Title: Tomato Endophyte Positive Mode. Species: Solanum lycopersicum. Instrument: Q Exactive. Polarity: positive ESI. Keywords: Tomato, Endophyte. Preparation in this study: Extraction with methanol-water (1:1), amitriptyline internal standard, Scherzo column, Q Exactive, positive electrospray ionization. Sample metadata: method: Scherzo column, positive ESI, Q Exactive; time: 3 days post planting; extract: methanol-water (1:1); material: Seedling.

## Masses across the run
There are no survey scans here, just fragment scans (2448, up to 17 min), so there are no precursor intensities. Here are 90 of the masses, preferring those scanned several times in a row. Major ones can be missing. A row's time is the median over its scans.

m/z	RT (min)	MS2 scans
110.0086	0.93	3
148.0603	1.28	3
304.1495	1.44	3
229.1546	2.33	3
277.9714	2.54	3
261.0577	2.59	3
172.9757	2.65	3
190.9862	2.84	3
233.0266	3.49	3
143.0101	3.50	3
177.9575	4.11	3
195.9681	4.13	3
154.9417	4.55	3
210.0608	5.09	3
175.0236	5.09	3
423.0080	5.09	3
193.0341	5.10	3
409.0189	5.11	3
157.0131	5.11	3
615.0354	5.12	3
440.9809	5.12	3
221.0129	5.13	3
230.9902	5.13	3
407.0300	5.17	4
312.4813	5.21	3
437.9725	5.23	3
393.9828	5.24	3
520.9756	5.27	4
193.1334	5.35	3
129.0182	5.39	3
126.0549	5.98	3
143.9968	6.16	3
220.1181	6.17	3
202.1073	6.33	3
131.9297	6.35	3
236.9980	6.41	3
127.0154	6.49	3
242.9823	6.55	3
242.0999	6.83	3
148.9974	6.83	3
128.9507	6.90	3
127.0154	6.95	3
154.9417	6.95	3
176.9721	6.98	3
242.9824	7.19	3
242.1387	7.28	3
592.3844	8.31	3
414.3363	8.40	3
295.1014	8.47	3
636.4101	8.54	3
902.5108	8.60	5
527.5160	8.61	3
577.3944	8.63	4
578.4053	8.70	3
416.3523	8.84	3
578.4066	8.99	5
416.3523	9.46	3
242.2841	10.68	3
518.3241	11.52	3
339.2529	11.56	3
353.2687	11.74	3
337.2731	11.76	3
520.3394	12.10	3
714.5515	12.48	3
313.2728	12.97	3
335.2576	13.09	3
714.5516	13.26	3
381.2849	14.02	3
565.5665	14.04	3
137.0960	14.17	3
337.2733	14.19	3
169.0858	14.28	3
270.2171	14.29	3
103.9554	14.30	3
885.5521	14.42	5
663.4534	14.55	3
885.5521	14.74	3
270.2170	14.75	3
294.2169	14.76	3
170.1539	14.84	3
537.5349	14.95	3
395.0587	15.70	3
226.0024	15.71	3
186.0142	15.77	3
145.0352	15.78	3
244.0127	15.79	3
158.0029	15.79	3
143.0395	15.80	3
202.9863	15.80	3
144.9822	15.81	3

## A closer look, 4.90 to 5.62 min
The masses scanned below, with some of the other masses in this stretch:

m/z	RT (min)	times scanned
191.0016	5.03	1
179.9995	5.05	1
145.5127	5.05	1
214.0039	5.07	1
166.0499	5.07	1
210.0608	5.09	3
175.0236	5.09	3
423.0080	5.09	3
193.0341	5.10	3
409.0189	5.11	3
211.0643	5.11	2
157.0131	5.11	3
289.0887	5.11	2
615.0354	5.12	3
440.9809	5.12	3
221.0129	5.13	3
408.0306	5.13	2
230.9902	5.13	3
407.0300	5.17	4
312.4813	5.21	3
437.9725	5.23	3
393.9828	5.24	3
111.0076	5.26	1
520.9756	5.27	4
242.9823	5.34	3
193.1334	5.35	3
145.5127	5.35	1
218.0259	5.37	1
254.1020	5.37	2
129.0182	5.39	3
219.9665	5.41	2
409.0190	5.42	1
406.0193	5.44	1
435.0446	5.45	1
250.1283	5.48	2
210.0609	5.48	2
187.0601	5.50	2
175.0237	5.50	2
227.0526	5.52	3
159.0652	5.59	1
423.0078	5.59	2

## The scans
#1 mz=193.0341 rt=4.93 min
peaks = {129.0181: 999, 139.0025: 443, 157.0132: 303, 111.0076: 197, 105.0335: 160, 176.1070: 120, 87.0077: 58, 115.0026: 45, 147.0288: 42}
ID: Level 2: Citric acid | C6H8O7 | [M+H]+ | O=C(O)CC(O)(CC(=O)O)C(=O)O A positional isomer or stereoisomer could give the same spectrum.
Assigned peaks:
87.0077 = C3H3O3+
111.0076 = C5H3O3+
115.0026 = C4H3O4+ (loss of C2H6O3)
129.0181 = C5H5O4+ (loss of CH2O2 + H2O)
147.0288 = C5H7O5+ (loss of CH2O2)
157.0132 = C6H5O5+ (loss of 2 H2O)

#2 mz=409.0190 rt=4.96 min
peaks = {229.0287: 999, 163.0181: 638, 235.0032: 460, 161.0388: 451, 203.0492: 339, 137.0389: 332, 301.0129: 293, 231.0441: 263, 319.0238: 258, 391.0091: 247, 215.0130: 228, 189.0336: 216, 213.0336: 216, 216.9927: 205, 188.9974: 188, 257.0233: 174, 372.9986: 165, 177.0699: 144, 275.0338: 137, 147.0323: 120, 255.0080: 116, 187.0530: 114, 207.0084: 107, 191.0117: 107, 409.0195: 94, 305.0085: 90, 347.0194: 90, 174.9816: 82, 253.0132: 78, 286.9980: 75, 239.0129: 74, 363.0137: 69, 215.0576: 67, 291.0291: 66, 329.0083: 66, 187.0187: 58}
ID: Likely metal adduct ion.

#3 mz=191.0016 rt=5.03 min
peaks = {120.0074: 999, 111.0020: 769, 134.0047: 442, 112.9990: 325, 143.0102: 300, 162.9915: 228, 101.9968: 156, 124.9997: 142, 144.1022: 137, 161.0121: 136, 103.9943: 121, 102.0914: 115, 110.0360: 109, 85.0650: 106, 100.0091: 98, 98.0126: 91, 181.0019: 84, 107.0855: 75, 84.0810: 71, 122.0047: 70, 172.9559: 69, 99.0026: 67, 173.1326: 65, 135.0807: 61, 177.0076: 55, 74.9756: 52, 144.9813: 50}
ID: Ion formula probably C6H7O5S+. This scan alone may not settle the call. Much of the strong signal is not assigned to this ion.

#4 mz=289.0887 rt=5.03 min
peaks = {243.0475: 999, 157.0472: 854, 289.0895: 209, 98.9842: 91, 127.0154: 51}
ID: Ion C10H18NaO8+, likely [M+Na]+ of C10H18O8; structure open. Class: Organooxygen compounds.
Assigned peaks:
157.0472 = C5H10NaO4+
243.0475 = C8H12NaO7+ (loss of C2H6O)
289.0895 = precursor

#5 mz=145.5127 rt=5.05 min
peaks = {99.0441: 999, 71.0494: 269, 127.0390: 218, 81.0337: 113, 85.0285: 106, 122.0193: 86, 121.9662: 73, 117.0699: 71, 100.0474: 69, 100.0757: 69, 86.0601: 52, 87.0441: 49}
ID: No confident formula. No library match.

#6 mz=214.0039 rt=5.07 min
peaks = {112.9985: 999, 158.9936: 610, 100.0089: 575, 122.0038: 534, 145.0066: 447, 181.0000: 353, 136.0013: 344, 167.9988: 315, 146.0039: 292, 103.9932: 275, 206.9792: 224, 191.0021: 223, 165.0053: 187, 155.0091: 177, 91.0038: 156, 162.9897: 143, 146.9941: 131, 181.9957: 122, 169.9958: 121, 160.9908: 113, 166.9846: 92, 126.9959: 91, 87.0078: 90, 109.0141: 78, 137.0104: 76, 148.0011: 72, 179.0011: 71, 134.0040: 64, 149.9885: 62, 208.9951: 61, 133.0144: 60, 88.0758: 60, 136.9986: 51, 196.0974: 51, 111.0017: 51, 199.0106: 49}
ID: Mass differences fit CH2O2 to 167.9988. No confident formula. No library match.

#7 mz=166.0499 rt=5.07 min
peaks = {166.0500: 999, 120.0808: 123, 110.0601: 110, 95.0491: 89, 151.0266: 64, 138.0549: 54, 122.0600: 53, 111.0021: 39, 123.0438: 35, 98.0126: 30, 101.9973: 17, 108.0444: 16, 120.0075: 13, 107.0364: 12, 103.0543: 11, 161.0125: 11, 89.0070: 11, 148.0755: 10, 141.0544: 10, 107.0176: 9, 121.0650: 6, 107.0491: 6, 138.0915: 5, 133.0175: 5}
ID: Ion C8H8NO3+, likely [M+H]+ of C8H7NO3; structure open.
Ranked candidates for C8H7NO3 [M+H]+:
44% Coixol, COc1ccc2nc(O)oc2c1
11% 5-methoxy-3H-1,3-benzoxazol-2-one, COc1ccc2oc(=O)[nH]c2c1
45% something else
Assigned peaks:
95.0491 = C6H7O+ (loss of C2HNO2)
107.0491 = C7H7O+ (loss of CHNO2)
108.0444 = C6H6NO+ (loss of C2H2O2)
110.0601 = C6H8NO+ (loss of C2O2)
122.0600 = C7H8NO+ (loss of CO2)
123.0438 = C7H7O2+ (loss of HNCO)
138.0549 = C7H8NO2+ (loss of CO)
151.0266 = C7H5NO3+•
166.0500 = precursor

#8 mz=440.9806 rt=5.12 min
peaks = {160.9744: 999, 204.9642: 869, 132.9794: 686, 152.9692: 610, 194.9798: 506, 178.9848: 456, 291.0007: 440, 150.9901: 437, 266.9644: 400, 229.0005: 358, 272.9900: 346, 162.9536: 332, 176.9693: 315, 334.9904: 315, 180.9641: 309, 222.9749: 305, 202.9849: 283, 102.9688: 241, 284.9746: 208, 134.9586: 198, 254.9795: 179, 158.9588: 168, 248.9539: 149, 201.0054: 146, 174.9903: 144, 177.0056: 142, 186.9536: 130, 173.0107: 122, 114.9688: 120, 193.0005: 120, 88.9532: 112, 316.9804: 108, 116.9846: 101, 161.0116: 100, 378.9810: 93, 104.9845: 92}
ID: Likely inorganic or metal-containing ion.

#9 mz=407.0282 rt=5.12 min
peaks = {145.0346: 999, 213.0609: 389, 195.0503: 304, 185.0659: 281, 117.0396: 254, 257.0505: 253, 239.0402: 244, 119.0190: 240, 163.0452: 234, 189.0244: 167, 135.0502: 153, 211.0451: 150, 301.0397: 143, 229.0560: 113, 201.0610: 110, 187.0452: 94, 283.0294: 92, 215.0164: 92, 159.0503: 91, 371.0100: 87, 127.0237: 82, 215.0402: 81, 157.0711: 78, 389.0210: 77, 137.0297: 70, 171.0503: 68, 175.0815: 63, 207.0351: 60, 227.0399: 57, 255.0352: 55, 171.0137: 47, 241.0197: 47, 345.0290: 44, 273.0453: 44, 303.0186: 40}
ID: No confident formula. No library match.

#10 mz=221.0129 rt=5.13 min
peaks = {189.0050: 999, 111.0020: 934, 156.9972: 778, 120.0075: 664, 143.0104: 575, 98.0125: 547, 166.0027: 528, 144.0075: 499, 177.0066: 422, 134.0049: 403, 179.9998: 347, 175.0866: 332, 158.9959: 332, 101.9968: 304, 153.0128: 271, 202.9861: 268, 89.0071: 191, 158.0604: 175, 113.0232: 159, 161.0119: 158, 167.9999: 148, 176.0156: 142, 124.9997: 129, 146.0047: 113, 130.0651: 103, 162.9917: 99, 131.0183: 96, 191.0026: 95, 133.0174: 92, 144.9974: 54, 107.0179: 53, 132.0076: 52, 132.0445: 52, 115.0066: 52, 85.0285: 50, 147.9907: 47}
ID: Likely calcium adduct ion: CaC6H12NO3Cl+.

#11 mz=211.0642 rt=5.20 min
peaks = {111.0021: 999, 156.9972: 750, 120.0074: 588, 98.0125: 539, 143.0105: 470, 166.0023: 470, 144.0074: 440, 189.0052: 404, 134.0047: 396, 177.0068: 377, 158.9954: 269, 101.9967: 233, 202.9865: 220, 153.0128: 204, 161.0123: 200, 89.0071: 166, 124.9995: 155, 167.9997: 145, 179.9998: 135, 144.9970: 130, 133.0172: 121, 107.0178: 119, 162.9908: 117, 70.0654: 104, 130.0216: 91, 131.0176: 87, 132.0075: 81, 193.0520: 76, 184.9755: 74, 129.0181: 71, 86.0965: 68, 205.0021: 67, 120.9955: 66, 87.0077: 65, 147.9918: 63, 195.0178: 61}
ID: Mass differences fit C6H6 to 133.0172. By mass alone: 70.0654 C4H8N+. No confident formula. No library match.

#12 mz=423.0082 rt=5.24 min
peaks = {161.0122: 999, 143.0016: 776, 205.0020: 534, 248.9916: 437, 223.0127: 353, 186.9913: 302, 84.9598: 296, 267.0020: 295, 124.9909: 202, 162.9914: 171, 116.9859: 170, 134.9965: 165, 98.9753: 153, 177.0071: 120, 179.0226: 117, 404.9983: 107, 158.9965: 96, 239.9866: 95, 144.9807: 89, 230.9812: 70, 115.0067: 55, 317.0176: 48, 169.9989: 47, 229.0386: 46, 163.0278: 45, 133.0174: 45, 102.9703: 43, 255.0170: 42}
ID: Likely metal adduct ion.

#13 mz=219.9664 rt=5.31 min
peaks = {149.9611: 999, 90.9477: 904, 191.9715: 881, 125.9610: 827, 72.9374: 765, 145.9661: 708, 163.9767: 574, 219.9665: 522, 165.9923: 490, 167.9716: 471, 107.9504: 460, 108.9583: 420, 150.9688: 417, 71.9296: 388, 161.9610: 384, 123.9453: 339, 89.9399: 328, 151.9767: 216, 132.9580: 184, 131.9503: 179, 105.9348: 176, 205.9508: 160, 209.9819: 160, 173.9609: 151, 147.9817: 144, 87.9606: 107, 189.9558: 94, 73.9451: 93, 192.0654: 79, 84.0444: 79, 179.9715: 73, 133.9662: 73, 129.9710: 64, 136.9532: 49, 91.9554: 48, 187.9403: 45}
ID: Likely inorganic or metal-containing ion.

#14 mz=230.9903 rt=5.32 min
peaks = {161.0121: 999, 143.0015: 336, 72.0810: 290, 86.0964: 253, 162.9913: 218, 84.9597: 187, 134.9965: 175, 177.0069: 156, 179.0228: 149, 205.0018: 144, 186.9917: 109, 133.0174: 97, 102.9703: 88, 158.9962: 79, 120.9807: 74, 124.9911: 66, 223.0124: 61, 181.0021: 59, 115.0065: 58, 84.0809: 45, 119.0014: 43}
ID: This mass peaks at the same time as that of scan 1, and together they fit one molecule, C6H8O7, as [M+H]+ there and [M+K]+ here. Going by this scan only: No confident formula. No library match.

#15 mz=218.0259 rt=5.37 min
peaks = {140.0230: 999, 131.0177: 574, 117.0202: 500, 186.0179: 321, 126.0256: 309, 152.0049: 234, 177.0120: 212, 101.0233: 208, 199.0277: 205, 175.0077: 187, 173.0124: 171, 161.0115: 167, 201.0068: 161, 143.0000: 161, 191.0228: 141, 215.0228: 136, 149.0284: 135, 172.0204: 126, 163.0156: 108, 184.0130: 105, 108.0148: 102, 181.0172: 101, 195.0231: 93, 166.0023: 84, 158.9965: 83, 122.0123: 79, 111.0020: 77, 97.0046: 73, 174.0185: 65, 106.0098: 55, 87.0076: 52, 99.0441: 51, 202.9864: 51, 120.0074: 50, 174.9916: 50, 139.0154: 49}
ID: Likely calcium adduct ion: CaC7H13NO2Cl+.

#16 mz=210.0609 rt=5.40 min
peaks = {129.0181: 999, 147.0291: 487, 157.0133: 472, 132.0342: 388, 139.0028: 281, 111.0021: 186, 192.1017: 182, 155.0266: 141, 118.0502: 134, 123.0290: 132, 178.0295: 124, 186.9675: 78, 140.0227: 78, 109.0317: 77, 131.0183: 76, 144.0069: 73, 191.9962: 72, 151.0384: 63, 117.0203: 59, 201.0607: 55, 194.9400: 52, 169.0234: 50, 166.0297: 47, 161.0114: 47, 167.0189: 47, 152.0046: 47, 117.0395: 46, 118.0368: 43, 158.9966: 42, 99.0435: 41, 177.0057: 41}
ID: Tentatively Citric acid, O=C(O)CC(O)(CC(=O)O)C(=O)O (C6H8O7, [M+NH4]+).
Ranked candidates for C6H8O7 [M+NH4]+:
56% Citric acid, O=C(O)CC(O)(CC(=O)O)C(=O)O
44% something else
Assigned peaks:
99.0435 = C5H7O2+
123.0290 = C3H7O5+ (loss of C3H5NO2)
129.0181 = C5H5O4+
147.0291 = C5H7O5+ (loss of CH5NO2)
157.0133 = C6H5O5+ (loss of 2 H2O + NH3)
167.0189 = C4H7O7+ (loss of C2H5N)

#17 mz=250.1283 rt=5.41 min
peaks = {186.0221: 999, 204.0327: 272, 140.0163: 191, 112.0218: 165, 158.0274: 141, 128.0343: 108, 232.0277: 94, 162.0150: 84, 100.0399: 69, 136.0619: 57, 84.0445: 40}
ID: Ion formula probably C11H16N5O2+. This scan alone may not settle the call. Much of the strong signal is not assigned to this ion.

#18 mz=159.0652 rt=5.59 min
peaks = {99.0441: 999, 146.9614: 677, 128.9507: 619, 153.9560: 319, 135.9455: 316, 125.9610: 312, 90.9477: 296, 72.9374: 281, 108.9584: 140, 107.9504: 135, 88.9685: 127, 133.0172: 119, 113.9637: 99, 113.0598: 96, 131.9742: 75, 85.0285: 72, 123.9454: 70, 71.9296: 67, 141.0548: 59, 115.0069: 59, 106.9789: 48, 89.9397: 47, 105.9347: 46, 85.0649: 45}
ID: Ion formula probably C7H11O4+. Much of the strong signal is not assigned to this ion.

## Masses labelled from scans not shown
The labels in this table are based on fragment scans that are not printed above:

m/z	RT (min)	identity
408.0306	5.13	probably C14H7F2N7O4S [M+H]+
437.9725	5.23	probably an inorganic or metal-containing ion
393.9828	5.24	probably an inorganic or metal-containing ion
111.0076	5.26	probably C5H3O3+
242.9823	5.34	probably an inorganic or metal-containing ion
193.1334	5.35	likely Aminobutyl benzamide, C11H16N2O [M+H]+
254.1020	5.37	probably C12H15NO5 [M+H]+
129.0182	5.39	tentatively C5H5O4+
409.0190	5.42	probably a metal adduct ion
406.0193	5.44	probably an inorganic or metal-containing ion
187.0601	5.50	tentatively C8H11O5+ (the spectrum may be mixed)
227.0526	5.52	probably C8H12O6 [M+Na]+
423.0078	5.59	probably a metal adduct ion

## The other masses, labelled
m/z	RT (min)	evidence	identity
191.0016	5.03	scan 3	tentatively C6H7O5S+ (the spectrum may be mixed)
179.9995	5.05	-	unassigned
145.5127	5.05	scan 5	unassigned
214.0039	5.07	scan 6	unassigned
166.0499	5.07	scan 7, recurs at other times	probably C8H7NO3 [M+H]+ (perhaps background, or a peak's tail)
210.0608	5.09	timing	probably [M+NH4]+ of the molecule that gives 193.0341 (putatively Citric acid)
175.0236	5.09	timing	probably [M+H-H2O]+ of the molecule that gives 193.0341 (putatively Citric acid)
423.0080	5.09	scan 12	probably a metal adduct ion
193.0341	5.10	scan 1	putatively Citric acid, C6H8O7 [M+H]+
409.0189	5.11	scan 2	probably a metal adduct ion
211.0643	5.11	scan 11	unassigned
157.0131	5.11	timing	probably [M+H-2H2O]+ of the molecule that gives 193.0341 (putatively Citric acid)
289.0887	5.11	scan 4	probably C10H18O8 [M+Na]+
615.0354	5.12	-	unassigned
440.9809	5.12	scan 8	probably an inorganic or metal-containing ion
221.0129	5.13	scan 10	probably a calcium adduct ion
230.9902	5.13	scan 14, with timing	probably [M+K]+ of the molecule that gives 193.0341 (putatively Citric acid)
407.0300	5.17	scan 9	unassigned
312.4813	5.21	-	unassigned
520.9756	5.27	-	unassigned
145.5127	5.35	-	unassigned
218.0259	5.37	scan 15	probably a calcium adduct ion
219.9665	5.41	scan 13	probably an inorganic or metal-containing ion
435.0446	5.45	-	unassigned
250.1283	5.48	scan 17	tentatively C11H16N5O2+ (the spectrum may be mixed)
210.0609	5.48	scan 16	tentatively Citric acid, C6H8O7 [M+NH4]+
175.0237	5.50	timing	probably [M+H-H2O]+ of the molecule that gives 210.0609 (tentatively Citric acid)
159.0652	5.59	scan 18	tentatively C7H11O4+ (the spectrum may be mixed)

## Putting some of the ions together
- At 5.10 min, 5 masses probably come from one molecule, putatively Citric acid (C6H8O7): 193.0341 [M+H]+, 210.0608 [M+NH4]+, 230.9902 [M+K]+, 175.0236 [M+H-H2O]+ and 157.0131 [M+H-2H2O]+.
- At 5.48 min, 2 masses probably come from one molecule, tentatively Citric acid (C6H8O7): 210.0609 [M+NH4]+ and 175.0237 [M+H-H2O]+.